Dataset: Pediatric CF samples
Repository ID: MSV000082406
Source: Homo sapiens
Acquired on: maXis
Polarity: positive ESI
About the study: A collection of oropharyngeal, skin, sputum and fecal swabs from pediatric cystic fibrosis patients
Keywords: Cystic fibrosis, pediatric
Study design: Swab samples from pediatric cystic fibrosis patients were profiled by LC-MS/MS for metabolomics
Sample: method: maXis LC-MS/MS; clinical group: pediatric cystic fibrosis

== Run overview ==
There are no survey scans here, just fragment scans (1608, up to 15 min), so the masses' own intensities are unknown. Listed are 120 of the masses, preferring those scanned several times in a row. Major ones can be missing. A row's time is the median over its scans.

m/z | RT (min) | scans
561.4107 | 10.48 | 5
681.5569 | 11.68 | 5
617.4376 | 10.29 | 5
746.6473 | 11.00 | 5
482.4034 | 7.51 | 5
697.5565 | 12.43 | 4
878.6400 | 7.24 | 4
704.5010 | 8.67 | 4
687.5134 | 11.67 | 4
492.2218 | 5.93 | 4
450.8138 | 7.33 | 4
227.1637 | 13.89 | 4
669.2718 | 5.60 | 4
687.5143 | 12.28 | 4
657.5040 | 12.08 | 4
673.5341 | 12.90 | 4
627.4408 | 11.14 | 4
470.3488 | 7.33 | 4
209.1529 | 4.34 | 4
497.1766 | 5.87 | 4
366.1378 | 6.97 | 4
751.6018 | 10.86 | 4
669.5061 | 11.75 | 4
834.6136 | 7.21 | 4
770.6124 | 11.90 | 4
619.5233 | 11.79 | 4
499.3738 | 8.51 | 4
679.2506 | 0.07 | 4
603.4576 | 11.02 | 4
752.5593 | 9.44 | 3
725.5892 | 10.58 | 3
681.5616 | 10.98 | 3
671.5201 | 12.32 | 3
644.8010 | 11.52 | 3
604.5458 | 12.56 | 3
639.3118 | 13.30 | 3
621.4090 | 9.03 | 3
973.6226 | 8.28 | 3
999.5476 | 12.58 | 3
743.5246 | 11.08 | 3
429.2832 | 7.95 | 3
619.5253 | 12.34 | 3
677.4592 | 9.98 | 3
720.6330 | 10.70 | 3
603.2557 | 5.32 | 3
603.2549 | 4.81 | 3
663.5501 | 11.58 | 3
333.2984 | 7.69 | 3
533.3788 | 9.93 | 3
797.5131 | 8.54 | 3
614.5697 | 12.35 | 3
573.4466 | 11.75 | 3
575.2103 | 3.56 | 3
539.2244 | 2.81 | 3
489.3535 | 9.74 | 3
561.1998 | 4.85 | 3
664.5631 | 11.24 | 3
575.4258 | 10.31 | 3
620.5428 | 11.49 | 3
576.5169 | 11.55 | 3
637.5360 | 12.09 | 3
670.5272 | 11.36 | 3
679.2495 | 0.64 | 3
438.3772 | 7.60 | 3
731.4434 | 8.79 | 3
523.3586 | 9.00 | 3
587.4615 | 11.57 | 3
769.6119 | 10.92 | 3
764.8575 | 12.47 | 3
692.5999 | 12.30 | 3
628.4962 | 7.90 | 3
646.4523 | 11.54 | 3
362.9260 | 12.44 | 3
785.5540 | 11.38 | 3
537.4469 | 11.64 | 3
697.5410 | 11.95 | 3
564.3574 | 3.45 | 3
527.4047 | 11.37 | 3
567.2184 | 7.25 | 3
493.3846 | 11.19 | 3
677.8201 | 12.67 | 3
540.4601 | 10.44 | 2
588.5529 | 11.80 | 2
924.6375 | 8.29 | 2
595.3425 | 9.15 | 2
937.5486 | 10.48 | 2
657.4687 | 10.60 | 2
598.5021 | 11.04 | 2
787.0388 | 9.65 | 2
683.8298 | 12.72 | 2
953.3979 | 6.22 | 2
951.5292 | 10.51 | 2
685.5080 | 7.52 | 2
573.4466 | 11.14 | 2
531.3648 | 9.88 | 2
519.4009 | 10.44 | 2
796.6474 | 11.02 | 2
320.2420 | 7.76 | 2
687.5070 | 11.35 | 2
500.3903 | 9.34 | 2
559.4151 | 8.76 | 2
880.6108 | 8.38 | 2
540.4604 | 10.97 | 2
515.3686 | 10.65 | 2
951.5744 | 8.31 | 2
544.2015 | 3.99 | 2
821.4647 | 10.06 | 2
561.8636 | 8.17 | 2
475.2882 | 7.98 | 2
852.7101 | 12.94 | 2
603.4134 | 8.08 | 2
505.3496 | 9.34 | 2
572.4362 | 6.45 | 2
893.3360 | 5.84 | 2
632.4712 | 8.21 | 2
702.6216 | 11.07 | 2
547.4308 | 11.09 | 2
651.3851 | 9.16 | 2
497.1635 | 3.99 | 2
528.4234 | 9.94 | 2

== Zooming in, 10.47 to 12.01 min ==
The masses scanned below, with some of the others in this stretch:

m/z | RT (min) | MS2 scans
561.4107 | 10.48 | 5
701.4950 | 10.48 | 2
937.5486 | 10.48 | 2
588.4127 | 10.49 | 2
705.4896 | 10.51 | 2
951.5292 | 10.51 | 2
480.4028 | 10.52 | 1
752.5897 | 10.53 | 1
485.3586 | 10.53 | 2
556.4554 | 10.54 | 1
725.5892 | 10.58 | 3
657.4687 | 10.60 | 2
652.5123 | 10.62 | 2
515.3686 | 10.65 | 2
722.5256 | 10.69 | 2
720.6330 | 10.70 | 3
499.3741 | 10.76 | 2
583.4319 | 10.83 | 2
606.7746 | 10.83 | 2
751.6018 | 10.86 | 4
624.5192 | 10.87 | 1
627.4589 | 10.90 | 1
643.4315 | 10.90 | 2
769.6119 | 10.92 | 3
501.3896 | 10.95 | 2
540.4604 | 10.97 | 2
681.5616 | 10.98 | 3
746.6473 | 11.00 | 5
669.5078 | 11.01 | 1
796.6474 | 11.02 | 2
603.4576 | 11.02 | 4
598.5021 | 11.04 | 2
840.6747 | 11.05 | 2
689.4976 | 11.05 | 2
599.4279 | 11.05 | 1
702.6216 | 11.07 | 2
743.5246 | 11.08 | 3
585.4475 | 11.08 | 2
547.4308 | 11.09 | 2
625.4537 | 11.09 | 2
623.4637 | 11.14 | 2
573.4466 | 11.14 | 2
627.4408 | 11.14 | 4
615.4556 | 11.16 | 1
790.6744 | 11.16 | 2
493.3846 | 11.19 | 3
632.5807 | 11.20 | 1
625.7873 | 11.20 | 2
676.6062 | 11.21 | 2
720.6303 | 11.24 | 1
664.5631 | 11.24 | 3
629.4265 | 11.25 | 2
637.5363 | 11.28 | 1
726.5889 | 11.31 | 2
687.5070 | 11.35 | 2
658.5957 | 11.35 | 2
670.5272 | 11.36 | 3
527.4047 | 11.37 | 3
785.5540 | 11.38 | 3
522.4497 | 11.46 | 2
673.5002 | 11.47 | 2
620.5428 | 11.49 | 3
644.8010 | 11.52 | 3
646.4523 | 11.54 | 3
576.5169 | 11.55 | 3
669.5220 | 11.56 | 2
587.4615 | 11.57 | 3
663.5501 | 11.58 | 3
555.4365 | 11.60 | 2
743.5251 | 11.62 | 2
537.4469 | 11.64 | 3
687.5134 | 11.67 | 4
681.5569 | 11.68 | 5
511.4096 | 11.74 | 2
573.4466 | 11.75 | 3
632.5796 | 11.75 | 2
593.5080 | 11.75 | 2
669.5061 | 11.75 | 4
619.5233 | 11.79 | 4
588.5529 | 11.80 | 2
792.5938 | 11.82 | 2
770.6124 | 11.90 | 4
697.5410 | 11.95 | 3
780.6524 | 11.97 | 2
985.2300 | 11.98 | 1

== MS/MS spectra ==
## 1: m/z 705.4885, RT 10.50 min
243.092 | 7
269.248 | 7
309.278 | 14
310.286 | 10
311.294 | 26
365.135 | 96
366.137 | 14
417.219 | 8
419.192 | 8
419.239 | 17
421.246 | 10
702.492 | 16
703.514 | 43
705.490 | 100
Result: Not annotated.

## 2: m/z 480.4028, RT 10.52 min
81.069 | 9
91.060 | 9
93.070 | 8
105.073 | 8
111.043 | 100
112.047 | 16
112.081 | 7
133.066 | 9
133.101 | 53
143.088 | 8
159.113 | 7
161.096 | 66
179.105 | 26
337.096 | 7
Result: Ion formula probably C29H54NO4+. A better scan would help confirm this. Confidence 0.80.
Annotated peaks: m/z 81.069 C6H9+; m/z 93.070 C7H9+; m/z 111.043 C6H7O2+; m/z 133.101 C10H13+; m/z 161.096 C11H13O+

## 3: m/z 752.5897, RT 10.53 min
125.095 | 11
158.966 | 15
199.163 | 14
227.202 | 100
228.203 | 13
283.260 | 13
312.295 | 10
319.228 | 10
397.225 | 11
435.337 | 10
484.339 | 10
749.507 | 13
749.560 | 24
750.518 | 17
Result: Ion formula probably C40H82NO11+. A better scan would help confirm this.

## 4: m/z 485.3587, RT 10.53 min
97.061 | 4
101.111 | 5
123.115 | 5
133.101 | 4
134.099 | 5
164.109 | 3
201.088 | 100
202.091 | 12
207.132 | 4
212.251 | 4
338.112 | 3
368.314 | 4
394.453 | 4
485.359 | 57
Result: Ion C29H50NaO4+, likely [M+Na]+ of C29H50O4; structure open. This ion alone may not settle the call. Confidence 0.91.
Annotated peaks: m/z 201.088 C11H14NaO2+; m/z 485.359 C29H50NaO4+ precursor

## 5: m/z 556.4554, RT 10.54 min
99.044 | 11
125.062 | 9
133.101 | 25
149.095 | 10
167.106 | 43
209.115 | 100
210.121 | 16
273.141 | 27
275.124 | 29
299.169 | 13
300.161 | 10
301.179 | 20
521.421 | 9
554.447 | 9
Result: Small ions: 133.101 C10H13+, 99.044 C5H7O2+.

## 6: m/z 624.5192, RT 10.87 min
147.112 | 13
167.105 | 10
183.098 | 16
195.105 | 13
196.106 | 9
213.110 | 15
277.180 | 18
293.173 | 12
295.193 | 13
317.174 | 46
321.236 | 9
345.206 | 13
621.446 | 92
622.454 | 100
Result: Small ions: 147.112 C6H15N2O2+.

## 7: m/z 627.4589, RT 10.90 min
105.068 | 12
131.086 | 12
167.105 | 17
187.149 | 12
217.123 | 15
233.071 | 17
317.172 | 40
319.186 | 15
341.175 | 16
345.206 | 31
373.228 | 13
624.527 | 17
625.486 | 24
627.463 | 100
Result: Not annotated.

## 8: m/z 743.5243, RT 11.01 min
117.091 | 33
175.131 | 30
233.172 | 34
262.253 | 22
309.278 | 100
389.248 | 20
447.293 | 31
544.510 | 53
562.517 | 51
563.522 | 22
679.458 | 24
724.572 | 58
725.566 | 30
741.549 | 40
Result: Small ions: 117.091 C6H13O2+.

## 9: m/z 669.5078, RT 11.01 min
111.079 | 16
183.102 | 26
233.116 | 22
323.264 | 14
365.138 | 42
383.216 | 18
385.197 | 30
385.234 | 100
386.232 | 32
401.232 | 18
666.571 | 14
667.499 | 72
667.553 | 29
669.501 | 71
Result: No confident match or formula.

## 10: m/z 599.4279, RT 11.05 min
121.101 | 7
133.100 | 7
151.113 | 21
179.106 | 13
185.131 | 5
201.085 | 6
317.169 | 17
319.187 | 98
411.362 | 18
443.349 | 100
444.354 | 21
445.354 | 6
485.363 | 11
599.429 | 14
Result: Ion formula probably C37H59O6+. A better scan would help confirm this.

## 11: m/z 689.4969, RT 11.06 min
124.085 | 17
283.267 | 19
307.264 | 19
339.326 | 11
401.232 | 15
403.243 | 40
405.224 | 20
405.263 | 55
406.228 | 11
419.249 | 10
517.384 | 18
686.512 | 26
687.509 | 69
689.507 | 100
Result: Unassigned.

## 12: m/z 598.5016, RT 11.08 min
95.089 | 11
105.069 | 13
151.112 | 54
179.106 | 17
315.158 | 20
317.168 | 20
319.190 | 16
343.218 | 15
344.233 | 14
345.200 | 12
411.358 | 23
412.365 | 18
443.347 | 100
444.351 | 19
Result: Ion formula probably C35H68NO6+. Some main peaks are unassigned, so the spectrum may be mixed.

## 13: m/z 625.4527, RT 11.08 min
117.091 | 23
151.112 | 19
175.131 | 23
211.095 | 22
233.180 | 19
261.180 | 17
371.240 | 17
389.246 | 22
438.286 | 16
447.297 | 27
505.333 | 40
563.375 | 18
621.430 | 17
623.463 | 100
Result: Small ions: 117.091 C6H13O2+.

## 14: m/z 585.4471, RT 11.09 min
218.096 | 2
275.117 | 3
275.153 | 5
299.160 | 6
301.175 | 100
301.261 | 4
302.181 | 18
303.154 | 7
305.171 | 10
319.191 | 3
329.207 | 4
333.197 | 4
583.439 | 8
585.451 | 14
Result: Ion formula probably C37H61O5+. A better scan would help confirm this. Some main peaks are unassigned, so the spectrum may be mixed.

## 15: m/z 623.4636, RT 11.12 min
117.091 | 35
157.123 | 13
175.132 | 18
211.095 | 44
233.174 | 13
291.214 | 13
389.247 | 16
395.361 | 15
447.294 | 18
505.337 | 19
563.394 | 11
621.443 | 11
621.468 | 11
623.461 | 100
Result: Ion formula probably C38H64NaO5+. This ion alone may not settle the call.

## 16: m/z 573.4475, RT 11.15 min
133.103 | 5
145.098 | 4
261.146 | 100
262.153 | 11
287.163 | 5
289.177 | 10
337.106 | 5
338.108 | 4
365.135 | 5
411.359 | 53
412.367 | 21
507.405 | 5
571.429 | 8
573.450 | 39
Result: Ion formula probably C36H61O5+. A better scan would help confirm this.

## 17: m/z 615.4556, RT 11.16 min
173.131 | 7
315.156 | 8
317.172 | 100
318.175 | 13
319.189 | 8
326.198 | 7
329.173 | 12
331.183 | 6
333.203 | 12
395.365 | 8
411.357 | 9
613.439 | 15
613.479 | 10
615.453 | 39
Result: Ion formula probably C36H64NaO6+. A better scan would help confirm this. Confidence 0.77.
Annotated peaks: m/z 315.156 C17H24NaO4+; m/z 317.172 C17H26NaO4+; m/z 319.189 C19H27O4+; m/z 411.357 C27H48NaO+; m/z 615.453 C36H64NaO6+ precursor

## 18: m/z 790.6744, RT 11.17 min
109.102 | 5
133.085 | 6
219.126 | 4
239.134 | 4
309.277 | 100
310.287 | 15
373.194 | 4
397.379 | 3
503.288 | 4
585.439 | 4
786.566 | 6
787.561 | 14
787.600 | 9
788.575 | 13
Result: Ion C45H92NO9+, likely [M+NH4]+ of C45H88O9; structure open. A better scan would help confirm this. Confidence 0.74.
Annotated peaks: m/z 109.102 C8H13+; m/z 309.277 C20H37O2+
Possible structures for C45H88O9 [M+NH4]+ (probability): CCCCCCCCC=CCCCCCCCC(=O)OCCOCCOCCOCCOCCOCCOCCOCCCCCCCCCCCCC (in silico) (15%); none of these (85%)

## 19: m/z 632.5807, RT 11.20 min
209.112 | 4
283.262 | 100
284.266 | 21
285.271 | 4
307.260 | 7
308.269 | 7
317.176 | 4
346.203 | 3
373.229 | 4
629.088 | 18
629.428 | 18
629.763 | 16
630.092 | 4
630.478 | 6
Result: Ion formula probably C37H78NO6+. Confidence 0.62.
Annotated peaks: m/z 283.262 C18H35O2+
Possible structures for C37H74O6 [M+NH4]+ (probability): CCCCCCCCCCCCCCCC(=O)OCCOCCOCCOCCOCCCCCCCCCCCCC (49%); none of these (51%)

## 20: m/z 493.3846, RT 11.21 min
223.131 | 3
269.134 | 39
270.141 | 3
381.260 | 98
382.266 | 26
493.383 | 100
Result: Ion C28H54NaO5+, likely [M+Na]+ of C28H54O5; structure open. Confidence 0.84.
Annotated peaks: m/z 269.134 C12H22NaO5+; m/z 381.260 C20H38NaO5+; m/z 493.383 C28H54NaO5+ precursor
Possible structures for C28H54O5 [M+Na]+ (probability): 2-ethylhexyl 6-[6-(2-ethylhexoxy)-6-oxohexoxy]hexanoate, CCCCC(CC)COC(=O)CCCCCOCCCCCC(=O)OCC(CC)CCCC (21%); CCCCC(CC)COC(=O)CC(OCC(CC)CCCC)C(=O)OCC(CC)CCCC (in silico) (3%); none of these (76%)

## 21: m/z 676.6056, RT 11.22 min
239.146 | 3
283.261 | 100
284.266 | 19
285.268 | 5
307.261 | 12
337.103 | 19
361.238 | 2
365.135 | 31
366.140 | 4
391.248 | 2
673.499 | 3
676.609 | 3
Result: [M+NH4]+ of C39H78O7; probably CCCCCCCCCCCCCCCC(=O)OCCOCCOCCOCCOCCOCCCCCCCCCCCCC or a near isomer. Confidence 0.72.
Annotated peaks: m/z 283.261 C18H35O2+; m/z 307.261 C20H35O2+; m/z 676.609 C39H82NO7+ precursor

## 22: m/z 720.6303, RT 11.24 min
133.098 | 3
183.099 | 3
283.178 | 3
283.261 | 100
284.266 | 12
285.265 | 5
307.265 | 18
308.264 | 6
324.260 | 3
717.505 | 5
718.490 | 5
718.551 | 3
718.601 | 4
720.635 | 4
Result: Tentatively CCCCCCCCCCCCCCCC(=O)OCCOCCOCCOCCOCCOCCOCCCCCCCCCCCCC or a related isomer (C41H82O8, [M+NH4]+). Confidence 0.61.
Annotated peaks: m/z 283.261 C18H35O2+; m/z 720.635 C41H86NO8+ precursor

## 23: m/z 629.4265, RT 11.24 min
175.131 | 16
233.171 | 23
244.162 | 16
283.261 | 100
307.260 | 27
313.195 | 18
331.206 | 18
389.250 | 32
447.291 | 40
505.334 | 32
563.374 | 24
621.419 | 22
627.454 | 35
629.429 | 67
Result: Unknown.

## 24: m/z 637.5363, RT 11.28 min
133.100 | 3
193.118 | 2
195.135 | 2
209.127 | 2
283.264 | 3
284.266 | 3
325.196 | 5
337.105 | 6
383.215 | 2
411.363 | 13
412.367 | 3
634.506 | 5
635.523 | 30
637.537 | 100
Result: Ion formula probably C39H73O6+. A better scan would help confirm this.

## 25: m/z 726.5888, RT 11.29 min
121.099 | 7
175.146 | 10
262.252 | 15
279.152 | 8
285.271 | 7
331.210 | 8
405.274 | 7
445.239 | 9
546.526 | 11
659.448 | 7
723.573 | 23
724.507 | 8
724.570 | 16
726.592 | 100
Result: Ion formula C42H80NO8+; adduct and structure open. A better scan would help confirm this.

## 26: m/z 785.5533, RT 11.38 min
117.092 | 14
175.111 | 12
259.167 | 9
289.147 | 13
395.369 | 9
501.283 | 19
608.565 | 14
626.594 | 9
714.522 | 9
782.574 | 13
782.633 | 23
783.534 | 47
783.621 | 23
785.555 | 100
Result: No confident match or formula.

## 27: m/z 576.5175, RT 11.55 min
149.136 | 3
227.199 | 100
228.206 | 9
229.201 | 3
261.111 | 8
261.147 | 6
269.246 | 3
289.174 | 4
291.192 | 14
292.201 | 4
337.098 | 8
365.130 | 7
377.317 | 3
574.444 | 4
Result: Ion C33H70NO6+, likely [M+NH4]+ of C33H66O6; structure open. Confidence 0.91.
Annotated peaks: m/z 227.199 C14H27O2+
Possible structures for C33H66O6 [M+NH4]+ (probability): 2-[2-[2-(2-tridecoxyethoxy)ethoxy]ethoxy]ethyl dodecanoate, CCCCCCCCCCCCCOCCOCCOCCOCCOC(=O)CCCCCCCCCCC (51%); none of these (49%)

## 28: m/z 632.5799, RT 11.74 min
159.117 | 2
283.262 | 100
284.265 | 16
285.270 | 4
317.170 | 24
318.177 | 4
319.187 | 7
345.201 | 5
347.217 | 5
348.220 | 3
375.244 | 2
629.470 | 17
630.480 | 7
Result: Ion C37H78NO6+, likely [M+NH4]+ of C37H74O6; structure open. Confidence 0.95. Likely class: Fatty Acyls.
Annotated peaks: m/z 283.262 C18H35O2+
Possible structures for C37H74O6 [M+NH4]+ (probability): CCCCCCCCCCCCCCCC(=O)OCCOCCOCCOCCOCCCCCCCCCCCCC (50%); none of these (50%)

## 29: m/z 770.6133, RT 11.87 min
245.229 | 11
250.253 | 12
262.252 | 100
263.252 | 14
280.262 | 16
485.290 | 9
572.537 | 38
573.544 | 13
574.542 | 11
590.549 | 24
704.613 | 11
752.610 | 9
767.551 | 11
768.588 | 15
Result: Lipid HexCer 38:2;O3 (C44H83NO9, [M+H]+); chains and positions are not fixed. Confidence 0.92.
Annotated peaks: m/z 250.253 C17H32N+; m/z 262.252 C18H32N+; m/z 280.262 C18H34NO+; m/z 572.537 C38H70NO2+; m/z 573.544 C35H73O5+; m/z 590.549 C38H72NO3+

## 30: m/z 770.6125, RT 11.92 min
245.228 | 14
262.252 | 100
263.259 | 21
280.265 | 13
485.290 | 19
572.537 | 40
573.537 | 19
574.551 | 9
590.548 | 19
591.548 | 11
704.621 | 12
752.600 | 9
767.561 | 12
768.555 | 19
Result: Lipid HexCer 38:2;O3 (C44H83NO9, [M+H]+); chains and positions are not fixed. Confidence 0.92.
Annotated peaks: m/z 262.252 C18H32N+; m/z 572.537 C38H70NO2+; m/z 573.537 C42H69+; m/z 574.551 C38H72NO2+; m/z 590.548 C38H72NO3+; m/z 591.548 C42H71O+; m/z 752.600 C44H82NO8+ (H2O lost)

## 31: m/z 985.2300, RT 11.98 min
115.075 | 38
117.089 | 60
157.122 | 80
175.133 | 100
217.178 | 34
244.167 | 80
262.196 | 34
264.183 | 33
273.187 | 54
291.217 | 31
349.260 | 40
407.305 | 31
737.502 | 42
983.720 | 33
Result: Small ions: 157.122 C9H17O2+, 115.075 C6H11O2+.

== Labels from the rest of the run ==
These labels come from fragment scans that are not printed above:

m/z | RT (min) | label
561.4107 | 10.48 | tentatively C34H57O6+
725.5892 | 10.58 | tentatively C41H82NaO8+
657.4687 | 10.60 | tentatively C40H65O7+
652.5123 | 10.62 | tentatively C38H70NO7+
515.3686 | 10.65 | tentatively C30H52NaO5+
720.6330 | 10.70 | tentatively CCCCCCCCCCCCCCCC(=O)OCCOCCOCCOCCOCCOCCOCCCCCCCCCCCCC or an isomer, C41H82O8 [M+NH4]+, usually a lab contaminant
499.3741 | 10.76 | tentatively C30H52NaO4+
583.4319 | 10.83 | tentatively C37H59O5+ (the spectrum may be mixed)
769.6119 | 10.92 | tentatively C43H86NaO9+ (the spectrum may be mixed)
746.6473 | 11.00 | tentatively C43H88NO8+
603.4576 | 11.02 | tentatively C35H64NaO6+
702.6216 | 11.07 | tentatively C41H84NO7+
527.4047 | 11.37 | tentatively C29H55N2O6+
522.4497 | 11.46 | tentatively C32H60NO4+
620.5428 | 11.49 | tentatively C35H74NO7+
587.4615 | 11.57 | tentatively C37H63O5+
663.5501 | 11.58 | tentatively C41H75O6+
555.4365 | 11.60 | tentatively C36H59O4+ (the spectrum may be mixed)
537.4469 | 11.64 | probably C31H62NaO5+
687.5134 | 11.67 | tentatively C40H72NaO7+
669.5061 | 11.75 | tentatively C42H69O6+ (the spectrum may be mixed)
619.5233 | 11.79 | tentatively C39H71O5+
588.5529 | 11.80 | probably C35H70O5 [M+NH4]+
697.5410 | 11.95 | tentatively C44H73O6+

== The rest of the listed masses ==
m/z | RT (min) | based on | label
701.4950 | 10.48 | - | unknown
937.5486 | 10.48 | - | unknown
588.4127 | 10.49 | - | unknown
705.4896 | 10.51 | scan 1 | unknown
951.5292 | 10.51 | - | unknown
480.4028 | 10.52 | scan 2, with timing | probably [M+NH4]+ of the molecule that gives 485.3586 (C29H50O4)
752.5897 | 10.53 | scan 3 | tentatively C40H82NO11+
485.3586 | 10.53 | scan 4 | probably C29H50O4 [M+Na]+
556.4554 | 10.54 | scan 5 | unknown
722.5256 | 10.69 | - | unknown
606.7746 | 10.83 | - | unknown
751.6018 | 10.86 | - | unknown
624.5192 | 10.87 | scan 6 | unknown
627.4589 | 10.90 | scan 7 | unknown
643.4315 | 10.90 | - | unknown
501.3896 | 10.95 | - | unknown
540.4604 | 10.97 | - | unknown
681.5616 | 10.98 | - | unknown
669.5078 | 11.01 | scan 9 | unknown
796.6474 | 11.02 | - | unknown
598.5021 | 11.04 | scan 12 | tentatively C35H68NO6+ (the spectrum may be mixed)
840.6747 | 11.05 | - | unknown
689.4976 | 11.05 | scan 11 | unknown
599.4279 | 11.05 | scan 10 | tentatively C37H59O6+
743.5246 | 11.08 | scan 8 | unknown
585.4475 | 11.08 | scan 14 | tentatively C37H61O5+ (the spectrum may be mixed)
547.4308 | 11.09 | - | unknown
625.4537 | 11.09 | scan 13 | unknown
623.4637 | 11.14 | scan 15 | tentatively C38H64NaO5+
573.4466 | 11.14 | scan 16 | tentatively C36H61O5+
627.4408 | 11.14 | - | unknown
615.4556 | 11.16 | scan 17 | tentatively C36H64NaO6+
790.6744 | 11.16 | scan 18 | probably C45H88O9 [M+NH4]+
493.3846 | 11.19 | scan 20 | probably C28H54O5 [M+Na]+
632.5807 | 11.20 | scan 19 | tentatively C37H78NO6+
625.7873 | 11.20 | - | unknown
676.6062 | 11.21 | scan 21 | likely CCCCCCCCCCCCCCCC(=O)OCCOCCOCCOCCOCCOCCCCCCCCCCCCC or an isomer, C39H78O7 [M+NH4]+, usually a lab contaminant
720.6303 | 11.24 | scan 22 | tentatively CCCCCCCCCCCCCCCC(=O)OCCOCCOCCOCCOCCOCCOCCCCCCCCCCCCC or an isomer, C41H82O8 [M+NH4]+, usually a lab contaminant
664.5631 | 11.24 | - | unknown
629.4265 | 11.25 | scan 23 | unknown
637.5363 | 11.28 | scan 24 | tentatively C39H73O6+
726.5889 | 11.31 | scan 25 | probably C42H80NO8+
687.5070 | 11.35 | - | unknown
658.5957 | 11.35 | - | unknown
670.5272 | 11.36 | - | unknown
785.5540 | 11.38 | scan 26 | unknown
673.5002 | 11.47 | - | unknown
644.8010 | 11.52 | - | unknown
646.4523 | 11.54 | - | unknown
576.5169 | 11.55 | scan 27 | probably C33H66O6 [M+NH4]+
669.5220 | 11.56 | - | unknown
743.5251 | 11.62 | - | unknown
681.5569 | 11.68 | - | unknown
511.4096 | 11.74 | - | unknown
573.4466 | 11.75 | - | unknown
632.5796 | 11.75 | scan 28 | probably C37H74O6 [M+NH4]+
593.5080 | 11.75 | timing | probably [M+Na]+ of the molecule that gives 588.5529 (C35H70O5)
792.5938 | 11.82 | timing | probably [M+Na]+ of the molecule that gives 770.6124 (HexCer 38:2;O3)
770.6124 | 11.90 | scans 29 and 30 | HexCer 38:2;O3, C44H83NO9 [M+H]+
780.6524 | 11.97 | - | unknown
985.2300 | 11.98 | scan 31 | unknown

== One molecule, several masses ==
- At 10.53 min, 2 masses probably come from one molecule, C29H50O4: 485.3586 [M+Na]+ and 480.4028 [M+NH4]+.
- At 11.80 min, 2 masses probably come from one molecule, C35H70O5: 588.5529 [M+NH4]+ and 593.5080 [M+Na]+.
- At 11.90 min, 2 masses probably come from one molecule, HexCer 38:2;O3 (C44H83NO9): 770.6124 [M+H]+ and 792.5938 [M+Na]+.